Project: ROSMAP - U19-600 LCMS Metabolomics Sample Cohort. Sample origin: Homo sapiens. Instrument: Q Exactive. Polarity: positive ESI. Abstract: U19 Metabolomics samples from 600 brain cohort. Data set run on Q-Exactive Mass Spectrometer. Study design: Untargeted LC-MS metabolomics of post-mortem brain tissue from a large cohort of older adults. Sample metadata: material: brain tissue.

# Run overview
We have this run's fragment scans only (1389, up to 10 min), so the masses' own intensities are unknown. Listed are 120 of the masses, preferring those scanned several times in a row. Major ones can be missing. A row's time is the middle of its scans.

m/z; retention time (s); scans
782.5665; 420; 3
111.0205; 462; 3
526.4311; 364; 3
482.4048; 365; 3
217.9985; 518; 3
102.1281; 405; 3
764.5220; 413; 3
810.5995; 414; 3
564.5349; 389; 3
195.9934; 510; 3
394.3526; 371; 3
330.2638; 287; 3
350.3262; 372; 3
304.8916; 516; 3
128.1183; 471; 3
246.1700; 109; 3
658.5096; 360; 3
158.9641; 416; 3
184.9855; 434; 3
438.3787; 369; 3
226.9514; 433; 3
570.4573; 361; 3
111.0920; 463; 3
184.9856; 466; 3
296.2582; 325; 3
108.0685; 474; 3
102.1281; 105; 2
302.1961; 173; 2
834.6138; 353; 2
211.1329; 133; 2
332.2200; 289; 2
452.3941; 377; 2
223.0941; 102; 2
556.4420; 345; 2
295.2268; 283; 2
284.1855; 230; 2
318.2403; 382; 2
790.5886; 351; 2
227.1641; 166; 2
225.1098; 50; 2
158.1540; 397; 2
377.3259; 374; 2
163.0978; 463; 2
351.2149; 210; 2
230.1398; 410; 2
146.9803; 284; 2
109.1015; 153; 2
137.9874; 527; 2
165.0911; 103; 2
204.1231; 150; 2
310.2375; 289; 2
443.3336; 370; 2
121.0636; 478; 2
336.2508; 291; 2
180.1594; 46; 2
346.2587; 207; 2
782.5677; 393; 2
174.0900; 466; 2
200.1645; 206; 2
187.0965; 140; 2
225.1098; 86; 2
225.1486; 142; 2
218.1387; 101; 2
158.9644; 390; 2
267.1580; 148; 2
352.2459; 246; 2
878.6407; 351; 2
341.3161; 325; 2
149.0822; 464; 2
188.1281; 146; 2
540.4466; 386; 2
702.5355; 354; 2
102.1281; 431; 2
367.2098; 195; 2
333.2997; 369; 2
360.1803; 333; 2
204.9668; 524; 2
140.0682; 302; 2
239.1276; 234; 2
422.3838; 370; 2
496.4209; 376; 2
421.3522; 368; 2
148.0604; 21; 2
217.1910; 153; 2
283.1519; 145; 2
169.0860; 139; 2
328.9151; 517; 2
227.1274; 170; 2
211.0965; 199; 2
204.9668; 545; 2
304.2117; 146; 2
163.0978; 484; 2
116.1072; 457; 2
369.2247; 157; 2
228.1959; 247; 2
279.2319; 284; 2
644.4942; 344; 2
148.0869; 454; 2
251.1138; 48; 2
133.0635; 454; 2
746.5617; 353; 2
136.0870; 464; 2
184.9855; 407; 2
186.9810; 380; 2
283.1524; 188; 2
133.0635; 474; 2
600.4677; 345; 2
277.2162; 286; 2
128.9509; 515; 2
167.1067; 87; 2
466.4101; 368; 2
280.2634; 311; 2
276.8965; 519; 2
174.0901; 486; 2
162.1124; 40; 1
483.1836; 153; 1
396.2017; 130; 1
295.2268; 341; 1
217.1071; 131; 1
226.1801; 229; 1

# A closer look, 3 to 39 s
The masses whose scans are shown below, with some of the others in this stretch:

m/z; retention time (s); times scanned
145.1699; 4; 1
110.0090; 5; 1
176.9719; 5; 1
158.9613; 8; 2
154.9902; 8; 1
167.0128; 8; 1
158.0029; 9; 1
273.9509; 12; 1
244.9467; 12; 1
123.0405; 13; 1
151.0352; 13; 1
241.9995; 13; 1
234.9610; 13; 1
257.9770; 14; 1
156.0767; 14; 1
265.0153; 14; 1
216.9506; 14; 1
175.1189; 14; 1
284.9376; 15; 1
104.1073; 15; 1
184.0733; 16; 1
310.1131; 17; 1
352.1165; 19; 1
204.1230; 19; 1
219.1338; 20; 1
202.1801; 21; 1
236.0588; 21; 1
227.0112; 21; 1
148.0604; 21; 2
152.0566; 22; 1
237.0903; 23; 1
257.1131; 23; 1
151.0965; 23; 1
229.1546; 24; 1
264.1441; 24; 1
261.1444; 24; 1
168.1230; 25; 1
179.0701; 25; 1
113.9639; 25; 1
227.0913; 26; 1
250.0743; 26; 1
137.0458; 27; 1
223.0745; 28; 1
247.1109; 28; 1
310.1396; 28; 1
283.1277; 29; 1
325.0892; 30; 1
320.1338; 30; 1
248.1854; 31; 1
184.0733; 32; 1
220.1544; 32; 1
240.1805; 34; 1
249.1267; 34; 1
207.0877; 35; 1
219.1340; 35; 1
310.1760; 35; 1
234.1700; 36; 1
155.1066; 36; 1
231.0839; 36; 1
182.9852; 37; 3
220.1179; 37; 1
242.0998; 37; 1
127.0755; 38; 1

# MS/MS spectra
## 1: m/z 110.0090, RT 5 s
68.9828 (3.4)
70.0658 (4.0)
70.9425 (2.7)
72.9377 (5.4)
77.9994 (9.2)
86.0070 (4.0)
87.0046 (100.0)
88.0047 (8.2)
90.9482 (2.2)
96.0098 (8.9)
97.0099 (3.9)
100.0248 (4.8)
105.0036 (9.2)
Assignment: Reads as magnesium adduct ion (MgC3H4NO2+). Estimated probability 0.94.

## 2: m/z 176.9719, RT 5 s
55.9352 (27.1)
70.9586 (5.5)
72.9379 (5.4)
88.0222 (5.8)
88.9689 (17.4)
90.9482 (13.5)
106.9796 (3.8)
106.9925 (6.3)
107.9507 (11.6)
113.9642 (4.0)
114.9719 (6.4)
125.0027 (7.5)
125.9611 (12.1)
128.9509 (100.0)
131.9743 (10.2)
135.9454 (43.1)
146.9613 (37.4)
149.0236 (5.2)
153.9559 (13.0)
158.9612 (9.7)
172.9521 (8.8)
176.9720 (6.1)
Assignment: Likely inorganic or metal-containing ion. Estimated probability 0.80.

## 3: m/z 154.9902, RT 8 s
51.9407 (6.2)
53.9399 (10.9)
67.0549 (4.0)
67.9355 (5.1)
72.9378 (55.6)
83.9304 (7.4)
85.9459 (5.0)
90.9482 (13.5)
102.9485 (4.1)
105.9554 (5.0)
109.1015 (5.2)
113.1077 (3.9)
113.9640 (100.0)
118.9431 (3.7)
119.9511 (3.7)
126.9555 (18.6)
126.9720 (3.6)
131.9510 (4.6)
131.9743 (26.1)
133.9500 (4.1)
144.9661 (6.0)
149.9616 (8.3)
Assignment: Likely inorganic or metal-containing ion. Estimated probability 0.80.

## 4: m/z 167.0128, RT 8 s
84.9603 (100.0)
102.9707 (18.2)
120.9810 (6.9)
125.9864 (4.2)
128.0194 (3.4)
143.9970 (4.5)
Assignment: Likely inorganic or metal-containing ion. Estimated probability 0.80.

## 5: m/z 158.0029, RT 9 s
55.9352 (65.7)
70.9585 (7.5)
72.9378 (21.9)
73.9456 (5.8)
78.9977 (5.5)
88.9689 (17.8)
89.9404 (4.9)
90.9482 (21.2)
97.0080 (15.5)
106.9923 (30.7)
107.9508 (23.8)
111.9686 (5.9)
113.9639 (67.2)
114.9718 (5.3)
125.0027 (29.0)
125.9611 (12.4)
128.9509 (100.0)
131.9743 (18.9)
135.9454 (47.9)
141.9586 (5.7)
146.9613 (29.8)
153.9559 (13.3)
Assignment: Likely inorganic or metal-containing ion. Estimated probability 0.80.

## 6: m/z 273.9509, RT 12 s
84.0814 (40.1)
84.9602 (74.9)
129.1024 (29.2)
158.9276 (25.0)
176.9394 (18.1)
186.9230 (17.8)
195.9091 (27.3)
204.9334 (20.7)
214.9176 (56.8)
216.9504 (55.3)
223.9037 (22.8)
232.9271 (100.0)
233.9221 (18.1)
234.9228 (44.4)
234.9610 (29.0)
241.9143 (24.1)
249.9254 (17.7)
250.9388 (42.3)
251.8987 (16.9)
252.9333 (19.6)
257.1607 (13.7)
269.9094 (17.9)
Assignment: Likely inorganic or metal-containing ion. Estimated probability 0.80.

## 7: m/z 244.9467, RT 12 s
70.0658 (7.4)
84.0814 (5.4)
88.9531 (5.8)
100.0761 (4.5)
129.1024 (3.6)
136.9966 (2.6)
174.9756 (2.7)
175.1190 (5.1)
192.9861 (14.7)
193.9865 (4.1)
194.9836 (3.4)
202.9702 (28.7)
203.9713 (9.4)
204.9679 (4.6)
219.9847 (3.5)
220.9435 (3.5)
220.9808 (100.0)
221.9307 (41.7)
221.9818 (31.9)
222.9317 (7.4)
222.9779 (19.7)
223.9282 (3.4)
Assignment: Likely inorganic or metal-containing ion. Estimated probability 0.80.

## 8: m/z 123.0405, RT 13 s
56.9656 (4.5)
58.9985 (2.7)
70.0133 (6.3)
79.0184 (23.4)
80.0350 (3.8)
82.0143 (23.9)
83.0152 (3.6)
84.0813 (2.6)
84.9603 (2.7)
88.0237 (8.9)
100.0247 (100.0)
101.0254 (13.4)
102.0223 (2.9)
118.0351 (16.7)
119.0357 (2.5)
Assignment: Reads as magnesium adduct ion (MgC4H7N2O+). Estimated probability 0.60.

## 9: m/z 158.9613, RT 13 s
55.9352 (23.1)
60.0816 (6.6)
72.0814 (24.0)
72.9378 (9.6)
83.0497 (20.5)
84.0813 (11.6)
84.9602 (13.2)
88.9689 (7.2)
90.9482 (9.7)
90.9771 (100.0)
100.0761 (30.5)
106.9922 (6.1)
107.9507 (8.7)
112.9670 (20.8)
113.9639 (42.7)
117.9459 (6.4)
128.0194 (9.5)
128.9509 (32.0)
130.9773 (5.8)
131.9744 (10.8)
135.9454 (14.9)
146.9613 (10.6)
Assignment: Likely salt cluster ion. This scan alone may not settle the call. Estimated probability 0.78.

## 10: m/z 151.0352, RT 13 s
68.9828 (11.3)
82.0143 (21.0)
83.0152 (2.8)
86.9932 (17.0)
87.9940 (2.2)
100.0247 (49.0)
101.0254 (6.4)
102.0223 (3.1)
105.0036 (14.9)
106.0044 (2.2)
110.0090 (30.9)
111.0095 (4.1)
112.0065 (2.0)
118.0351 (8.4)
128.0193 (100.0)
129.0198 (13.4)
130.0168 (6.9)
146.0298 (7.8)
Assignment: Reads as magnesium adduct ion (MgC5H7N2O2+). Estimated probability 0.79.

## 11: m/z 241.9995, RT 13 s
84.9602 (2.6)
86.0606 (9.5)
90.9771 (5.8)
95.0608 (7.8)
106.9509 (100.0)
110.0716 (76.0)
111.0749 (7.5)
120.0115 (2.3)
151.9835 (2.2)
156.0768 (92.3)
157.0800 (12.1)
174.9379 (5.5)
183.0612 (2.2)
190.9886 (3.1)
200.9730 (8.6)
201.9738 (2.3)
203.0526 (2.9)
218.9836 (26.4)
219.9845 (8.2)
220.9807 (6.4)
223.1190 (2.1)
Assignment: Likely inorganic or metal-containing ion. This scan alone may not settle the call. Estimated probability 0.78.

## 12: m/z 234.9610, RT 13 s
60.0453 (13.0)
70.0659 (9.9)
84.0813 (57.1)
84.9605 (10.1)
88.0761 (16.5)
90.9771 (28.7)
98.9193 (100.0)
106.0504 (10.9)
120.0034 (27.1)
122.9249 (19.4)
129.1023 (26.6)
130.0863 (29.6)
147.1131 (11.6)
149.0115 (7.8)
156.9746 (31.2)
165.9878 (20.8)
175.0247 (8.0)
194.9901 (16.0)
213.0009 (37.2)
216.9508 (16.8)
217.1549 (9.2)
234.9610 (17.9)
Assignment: Mass differences fit H2O to 216.9508. No confident formula. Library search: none.

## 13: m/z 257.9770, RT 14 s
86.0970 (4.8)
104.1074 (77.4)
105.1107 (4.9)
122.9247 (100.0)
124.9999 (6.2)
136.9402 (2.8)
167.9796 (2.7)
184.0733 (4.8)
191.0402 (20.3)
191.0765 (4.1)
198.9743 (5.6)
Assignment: Likely inorganic or metal-containing ion. This scan alone may not settle the call. Estimated probability 0.78.

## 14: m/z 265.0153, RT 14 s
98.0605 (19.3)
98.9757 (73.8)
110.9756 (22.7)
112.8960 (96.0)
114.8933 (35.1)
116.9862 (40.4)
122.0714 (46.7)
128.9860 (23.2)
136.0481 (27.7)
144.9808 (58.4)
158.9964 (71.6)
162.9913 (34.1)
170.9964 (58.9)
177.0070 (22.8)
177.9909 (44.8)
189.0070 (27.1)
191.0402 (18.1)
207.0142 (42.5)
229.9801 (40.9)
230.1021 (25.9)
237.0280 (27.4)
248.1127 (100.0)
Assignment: No confident formula. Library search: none.

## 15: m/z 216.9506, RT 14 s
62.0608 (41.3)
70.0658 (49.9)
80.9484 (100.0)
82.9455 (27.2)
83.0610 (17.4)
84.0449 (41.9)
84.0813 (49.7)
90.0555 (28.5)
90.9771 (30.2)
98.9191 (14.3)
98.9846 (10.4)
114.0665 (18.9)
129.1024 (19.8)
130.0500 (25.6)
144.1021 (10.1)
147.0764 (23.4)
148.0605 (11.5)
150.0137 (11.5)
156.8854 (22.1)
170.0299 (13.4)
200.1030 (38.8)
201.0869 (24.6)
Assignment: No confident formula. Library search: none.

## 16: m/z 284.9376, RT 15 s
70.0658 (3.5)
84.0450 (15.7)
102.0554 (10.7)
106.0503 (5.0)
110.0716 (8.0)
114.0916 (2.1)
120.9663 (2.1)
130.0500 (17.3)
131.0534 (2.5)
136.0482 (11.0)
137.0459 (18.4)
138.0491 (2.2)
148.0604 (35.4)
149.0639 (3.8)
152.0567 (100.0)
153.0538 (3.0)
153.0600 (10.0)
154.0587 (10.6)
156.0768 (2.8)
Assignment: Low-mass fragments fit 84.0450 C4H6NO+. Possible markers: 84.0450 (glutamate or glutamine fragment). No confident formula. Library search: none.

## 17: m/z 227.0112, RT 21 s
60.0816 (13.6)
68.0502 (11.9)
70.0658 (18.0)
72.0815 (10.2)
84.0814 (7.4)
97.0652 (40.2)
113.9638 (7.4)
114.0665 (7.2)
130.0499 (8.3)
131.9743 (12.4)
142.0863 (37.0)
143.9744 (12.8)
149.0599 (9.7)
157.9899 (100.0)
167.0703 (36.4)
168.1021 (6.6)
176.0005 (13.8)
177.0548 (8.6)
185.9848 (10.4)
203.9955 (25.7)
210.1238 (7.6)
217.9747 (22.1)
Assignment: Likely inorganic or metal-containing ion. This scan alone may not settle the call. Estimated probability 0.78.

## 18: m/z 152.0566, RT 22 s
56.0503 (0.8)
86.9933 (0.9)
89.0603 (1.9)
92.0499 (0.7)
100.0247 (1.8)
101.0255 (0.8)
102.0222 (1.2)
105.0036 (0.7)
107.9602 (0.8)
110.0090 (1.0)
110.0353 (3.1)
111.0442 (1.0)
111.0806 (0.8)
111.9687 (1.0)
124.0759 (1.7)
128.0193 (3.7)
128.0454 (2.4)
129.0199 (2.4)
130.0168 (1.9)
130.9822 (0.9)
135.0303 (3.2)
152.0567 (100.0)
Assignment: Ion formula probably C5H6N5O+.

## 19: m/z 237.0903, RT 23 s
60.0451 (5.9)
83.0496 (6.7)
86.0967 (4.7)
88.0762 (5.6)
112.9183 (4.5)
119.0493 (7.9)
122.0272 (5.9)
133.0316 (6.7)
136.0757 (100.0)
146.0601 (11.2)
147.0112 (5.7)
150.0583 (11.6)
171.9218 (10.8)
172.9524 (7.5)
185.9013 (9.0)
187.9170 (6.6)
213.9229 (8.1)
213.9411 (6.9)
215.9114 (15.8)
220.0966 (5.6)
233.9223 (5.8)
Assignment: Ion formula probably C8H17N2O4S+. Another ion of the same compound would help confirm this. Estimated probability 0.62.
Peaks: 60.0451 = C2H6NO+ (loss of C6H11NO3S); 83.0496 = C5H7O+ (loss of C3H10N2O3S); 86.0967 = C5H12N+ (loss of C3H5NO4S); 88.0762 = C4H10NO+ (loss of C4H7NO3S); 119.0493 = C8H7O+; 122.0272 = C3H8NO2S+ (loss of C5H9NO2); 133.0316 = C5H9O2S+ (loss of C3H8N2O2); 136.0757 = C8H10NO+; 147.0112 = C5H7O3S+ (loss of C3H10N2O); 150.0583 = C5H12NO2S+ (loss of C3H5NO2)

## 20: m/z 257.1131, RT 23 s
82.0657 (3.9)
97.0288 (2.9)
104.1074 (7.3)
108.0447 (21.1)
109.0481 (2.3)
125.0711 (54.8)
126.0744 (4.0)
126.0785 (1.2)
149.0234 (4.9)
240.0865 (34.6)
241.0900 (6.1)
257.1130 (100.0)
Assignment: Tentatively 1-(beta-Ribofuranosyl)-1,4-dihydronicotinamide, NC(=O)C1=CN(C2OC(CO)C(O)C2O)C=CC1 (C11H16N2O5, [M+H]+). Estimated probability 0.53.
Candidates for C11H16N2O5 [M+H]+, with the chance of each: 1-(beta-Ribofuranosyl)-1,4-dihydronicotinamide, NC(=O)C1=CN(C2OC(CO)C(O)C2O)C=CC1 53%; O=C(NC1OC(CO)C(O)C1O)C1=CN=CCC1 4%; something else 43%
Peaks: 82.0657 = C5H8N+ (loss of C6H9NO5); 97.0288 = C5H5O2+ (loss of C6H12N2O3); 104.1074 = C5H14NO+ (loss of C6H3NO4); 108.0447 = C6H6NO+ (loss of C5H11NO4); 125.0711 = C6H9N2O+ (loss of C5H8O4); 149.0234 = C8H5O3+; 240.0865 = C11H14NO5+ (loss of NH3); 257.1130 = precursor

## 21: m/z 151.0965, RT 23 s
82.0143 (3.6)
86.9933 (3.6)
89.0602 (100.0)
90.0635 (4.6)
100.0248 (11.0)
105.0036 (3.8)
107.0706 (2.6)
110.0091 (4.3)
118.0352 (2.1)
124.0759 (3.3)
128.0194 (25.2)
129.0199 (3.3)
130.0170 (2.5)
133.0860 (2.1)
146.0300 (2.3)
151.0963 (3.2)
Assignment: Likely Triethylene glycol, OCCOCCOCCO (C6H14O4, [M+H]+). Estimated probability 0.79.
Candidates for C6H14O4 [M+H]+, with the chance of each: Triethylene glycol, OCCOCCOCCO 79%; something else 21%
Peaks: 89.0602 = C4H9O2+ (loss of C2H6O2); 151.0963 = precursor

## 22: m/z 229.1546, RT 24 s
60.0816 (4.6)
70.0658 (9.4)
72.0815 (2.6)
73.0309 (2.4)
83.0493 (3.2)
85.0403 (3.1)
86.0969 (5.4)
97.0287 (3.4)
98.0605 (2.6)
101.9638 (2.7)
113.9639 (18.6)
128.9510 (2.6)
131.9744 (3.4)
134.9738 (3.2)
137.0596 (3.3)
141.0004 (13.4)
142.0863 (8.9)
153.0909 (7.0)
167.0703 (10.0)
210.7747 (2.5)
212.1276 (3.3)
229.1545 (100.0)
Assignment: The ion is C11H21N2O3+. This scan alone may not settle the call.

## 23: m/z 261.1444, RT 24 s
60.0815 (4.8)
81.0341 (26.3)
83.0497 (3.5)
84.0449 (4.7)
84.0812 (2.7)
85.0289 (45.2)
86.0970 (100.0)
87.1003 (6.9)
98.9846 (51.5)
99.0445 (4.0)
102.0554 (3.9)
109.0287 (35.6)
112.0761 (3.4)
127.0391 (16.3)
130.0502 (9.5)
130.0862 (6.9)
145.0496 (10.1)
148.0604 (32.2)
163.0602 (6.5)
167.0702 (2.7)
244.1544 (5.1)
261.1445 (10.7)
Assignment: Ion C11H21N2O5+, likely [M+H]+ of C11H20N2O5; structure open. Estimated probability 0.71.
Peaks: 60.0815 = C3H10N+; 81.0341 = C5H5O+ (loss of C6H16N2O4); 84.0449 = C4H6NO+ (loss of C7H15NO4); 85.0289 = C4H5O2+ (loss of C7H16N2O3); 86.0970 = C5H12N+ (loss of C6H9NO5); 109.0287 = C6H5O2+; 127.0391 = C6H7O3+ (loss of C5H14N2O2); 130.0502 = C5H8NO3+ (loss of C6H13NO2); 130.0862 = C6H12NO2+ (loss of C5H9NO3); 145.0496 = C6H9O4+ (loss of C5H12N2O); 148.0604 = C5H10NO4+ (loss of C6H11NO); 163.0602 = C6H11O5+ (loss of C5H10N2); 261.1445 = precursor

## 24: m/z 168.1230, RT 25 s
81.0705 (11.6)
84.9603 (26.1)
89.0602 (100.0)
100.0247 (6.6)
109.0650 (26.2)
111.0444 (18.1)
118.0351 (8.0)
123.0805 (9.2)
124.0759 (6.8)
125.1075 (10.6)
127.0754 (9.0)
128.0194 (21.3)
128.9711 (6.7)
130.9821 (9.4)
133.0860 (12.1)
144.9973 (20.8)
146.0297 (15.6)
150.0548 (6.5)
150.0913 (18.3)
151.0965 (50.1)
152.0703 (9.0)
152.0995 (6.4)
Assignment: Elutes with scan 21, and the two masses fit one molecule, C6H14O4, as [M+H]+ there and [M+NH4]+ here. Likely Triethylene glycol, OCCOCCOCCO (C6H14O4, [M+NH4]+).

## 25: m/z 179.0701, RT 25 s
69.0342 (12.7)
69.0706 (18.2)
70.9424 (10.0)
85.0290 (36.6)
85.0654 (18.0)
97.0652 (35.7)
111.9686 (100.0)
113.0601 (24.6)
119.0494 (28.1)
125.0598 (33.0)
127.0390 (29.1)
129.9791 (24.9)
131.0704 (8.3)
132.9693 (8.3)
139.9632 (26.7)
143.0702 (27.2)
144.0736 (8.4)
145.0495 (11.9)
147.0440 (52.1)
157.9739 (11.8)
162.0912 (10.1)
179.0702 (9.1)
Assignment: Mass differences fit CH4O to 147.0440, C2H4O2 to 119.0494. Low-mass fragments fit 127.0390 C6H7O3+, 125.0598 C7H9O2+, 113.0601 C6H9O2+, 97.0652 C6H9O+, 85.0654 C5H9O+, 85.0290 C4H5O2+. No confident formula. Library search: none.

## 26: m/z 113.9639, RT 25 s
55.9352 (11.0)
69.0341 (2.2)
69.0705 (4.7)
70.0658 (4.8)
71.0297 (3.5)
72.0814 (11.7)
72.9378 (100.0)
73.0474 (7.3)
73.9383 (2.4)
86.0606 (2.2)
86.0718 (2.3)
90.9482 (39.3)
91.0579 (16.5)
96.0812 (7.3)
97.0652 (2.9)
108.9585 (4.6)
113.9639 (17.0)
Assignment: Reads as iron adduct ion (FeC2H4NO+). Estimated probability 0.97.

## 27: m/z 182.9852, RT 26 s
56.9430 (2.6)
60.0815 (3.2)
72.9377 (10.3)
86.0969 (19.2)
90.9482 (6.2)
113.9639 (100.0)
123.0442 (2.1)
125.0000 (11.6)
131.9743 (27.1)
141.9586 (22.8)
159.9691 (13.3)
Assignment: Likely inorganic or metal-containing ion. Estimated probability 0.80.

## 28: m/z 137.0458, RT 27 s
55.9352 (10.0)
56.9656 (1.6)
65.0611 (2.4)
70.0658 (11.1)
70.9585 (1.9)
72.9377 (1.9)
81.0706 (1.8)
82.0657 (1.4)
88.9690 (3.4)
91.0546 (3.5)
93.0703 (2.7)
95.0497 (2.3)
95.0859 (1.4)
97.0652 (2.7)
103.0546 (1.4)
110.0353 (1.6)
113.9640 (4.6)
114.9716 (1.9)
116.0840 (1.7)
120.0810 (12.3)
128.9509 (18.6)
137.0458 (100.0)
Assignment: Ion C5H5N4O+, likely [M+H]+ of C5H4N4O; structure open.

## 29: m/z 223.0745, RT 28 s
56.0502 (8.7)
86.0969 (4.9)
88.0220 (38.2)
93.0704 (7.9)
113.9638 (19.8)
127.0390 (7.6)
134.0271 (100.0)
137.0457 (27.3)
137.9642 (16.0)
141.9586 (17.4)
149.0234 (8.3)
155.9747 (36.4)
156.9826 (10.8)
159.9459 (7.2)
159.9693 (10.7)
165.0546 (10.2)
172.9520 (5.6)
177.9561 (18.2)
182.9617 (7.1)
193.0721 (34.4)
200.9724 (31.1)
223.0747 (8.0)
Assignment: Likely Cystathionine, NC(CCSCC(N)C(=O)O)C(=O)O (C7H14N2O4S, [M+H]+).

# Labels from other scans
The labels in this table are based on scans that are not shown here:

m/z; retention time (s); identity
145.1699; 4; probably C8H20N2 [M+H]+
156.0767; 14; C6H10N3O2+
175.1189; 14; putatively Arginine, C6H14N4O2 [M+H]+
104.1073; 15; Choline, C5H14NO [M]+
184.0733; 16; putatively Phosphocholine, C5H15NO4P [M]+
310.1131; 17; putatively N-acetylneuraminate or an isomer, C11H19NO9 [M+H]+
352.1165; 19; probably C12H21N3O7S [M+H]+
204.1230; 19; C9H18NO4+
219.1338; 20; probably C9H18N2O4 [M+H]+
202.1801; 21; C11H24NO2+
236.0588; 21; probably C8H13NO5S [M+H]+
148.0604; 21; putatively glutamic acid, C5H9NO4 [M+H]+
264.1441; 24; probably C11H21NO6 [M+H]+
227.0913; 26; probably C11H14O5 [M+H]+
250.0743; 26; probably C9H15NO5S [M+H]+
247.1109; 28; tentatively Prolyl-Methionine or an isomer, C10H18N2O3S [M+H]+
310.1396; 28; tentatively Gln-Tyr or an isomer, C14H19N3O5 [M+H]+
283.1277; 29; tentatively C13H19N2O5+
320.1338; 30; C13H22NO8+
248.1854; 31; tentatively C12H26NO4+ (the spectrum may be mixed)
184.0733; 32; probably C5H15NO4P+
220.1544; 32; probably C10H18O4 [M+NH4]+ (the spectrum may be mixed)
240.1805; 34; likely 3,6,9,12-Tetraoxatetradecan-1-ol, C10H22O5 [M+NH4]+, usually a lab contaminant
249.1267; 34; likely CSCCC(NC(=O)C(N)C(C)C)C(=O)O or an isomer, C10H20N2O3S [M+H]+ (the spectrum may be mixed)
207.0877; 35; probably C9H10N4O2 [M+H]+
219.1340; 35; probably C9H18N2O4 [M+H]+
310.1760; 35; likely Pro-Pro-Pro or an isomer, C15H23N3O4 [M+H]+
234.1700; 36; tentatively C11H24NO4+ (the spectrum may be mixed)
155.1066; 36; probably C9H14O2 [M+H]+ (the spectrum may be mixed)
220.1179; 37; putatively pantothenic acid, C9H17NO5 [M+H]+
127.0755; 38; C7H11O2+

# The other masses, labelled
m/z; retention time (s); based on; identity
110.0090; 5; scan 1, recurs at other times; probably a magnesium adduct ion (perhaps background, or a peak's tail)
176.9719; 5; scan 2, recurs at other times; probably an inorganic or metal-containing ion (perhaps background, or a peak's tail)
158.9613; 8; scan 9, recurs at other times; probably a salt cluster ion (perhaps background, or a peak's tail)
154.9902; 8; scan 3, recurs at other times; probably an inorganic or metal-containing ion (perhaps background, or a peak's tail)
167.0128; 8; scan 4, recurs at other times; probably an inorganic or metal-containing ion (perhaps background, or a peak's tail)
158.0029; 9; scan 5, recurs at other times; probably an inorganic or metal-containing ion (perhaps background, or a peak's tail)
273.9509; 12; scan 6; probably an inorganic or metal-containing ion
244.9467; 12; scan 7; probably an inorganic or metal-containing ion
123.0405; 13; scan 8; probably a magnesium adduct ion
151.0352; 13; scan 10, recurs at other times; probably a magnesium adduct ion (perhaps background, or a peak's tail)
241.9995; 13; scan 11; probably an inorganic or metal-containing ion
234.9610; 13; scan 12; unassigned
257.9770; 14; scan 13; probably an inorganic or metal-containing ion
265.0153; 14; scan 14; unassigned
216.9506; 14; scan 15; unassigned
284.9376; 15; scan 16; unassigned
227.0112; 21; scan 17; probably an inorganic or metal-containing ion
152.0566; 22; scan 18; tentatively C5H6N5O+
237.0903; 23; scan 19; tentatively C8H17N2O4S+
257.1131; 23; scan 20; tentatively 1-(beta-Ribofuranosyl)-1,4-dihydronicotinamide, C11H16N2O5 [M+H]+
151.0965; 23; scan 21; likely Triethylene glycol, C6H14O4 [M+H]+, usually a lab contaminant
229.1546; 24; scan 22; probably C11H21N2O3+
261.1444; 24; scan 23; probably C11H20N2O5 [M+H]+
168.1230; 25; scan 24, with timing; probably [M+NH4]+ of the molecule that gives 151.0965 (likely Triethylene glycol), usually a lab contaminant
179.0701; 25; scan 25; unassigned
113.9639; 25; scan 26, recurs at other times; probably an iron adduct ion (perhaps background, or a peak's tail)
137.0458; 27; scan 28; probably C5H4N4O [M+H]+
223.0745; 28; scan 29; likely Cystathionine, C7H14N2O4S [M+H]+
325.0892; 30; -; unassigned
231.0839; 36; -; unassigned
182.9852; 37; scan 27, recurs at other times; probably an inorganic or metal-containing ion (perhaps background, or a peak's tail)
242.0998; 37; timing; probably [M+Na]+ of the molecule that gives 220.1179 (putatively pantothenic acid)

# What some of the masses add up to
- At 23 s, 2 masses probably come from one molecule, likely Triethylene glycol (C6H14O4), usually a lab contaminant: 151.0965 [M+H]+ and 168.1230 [M+NH4]+.
- At 37 s, 2 masses probably come from one molecule, putatively pantothenic acid (C9H17NO5): 220.1179 [M+H]+ and 242.0998 [M+Na]+.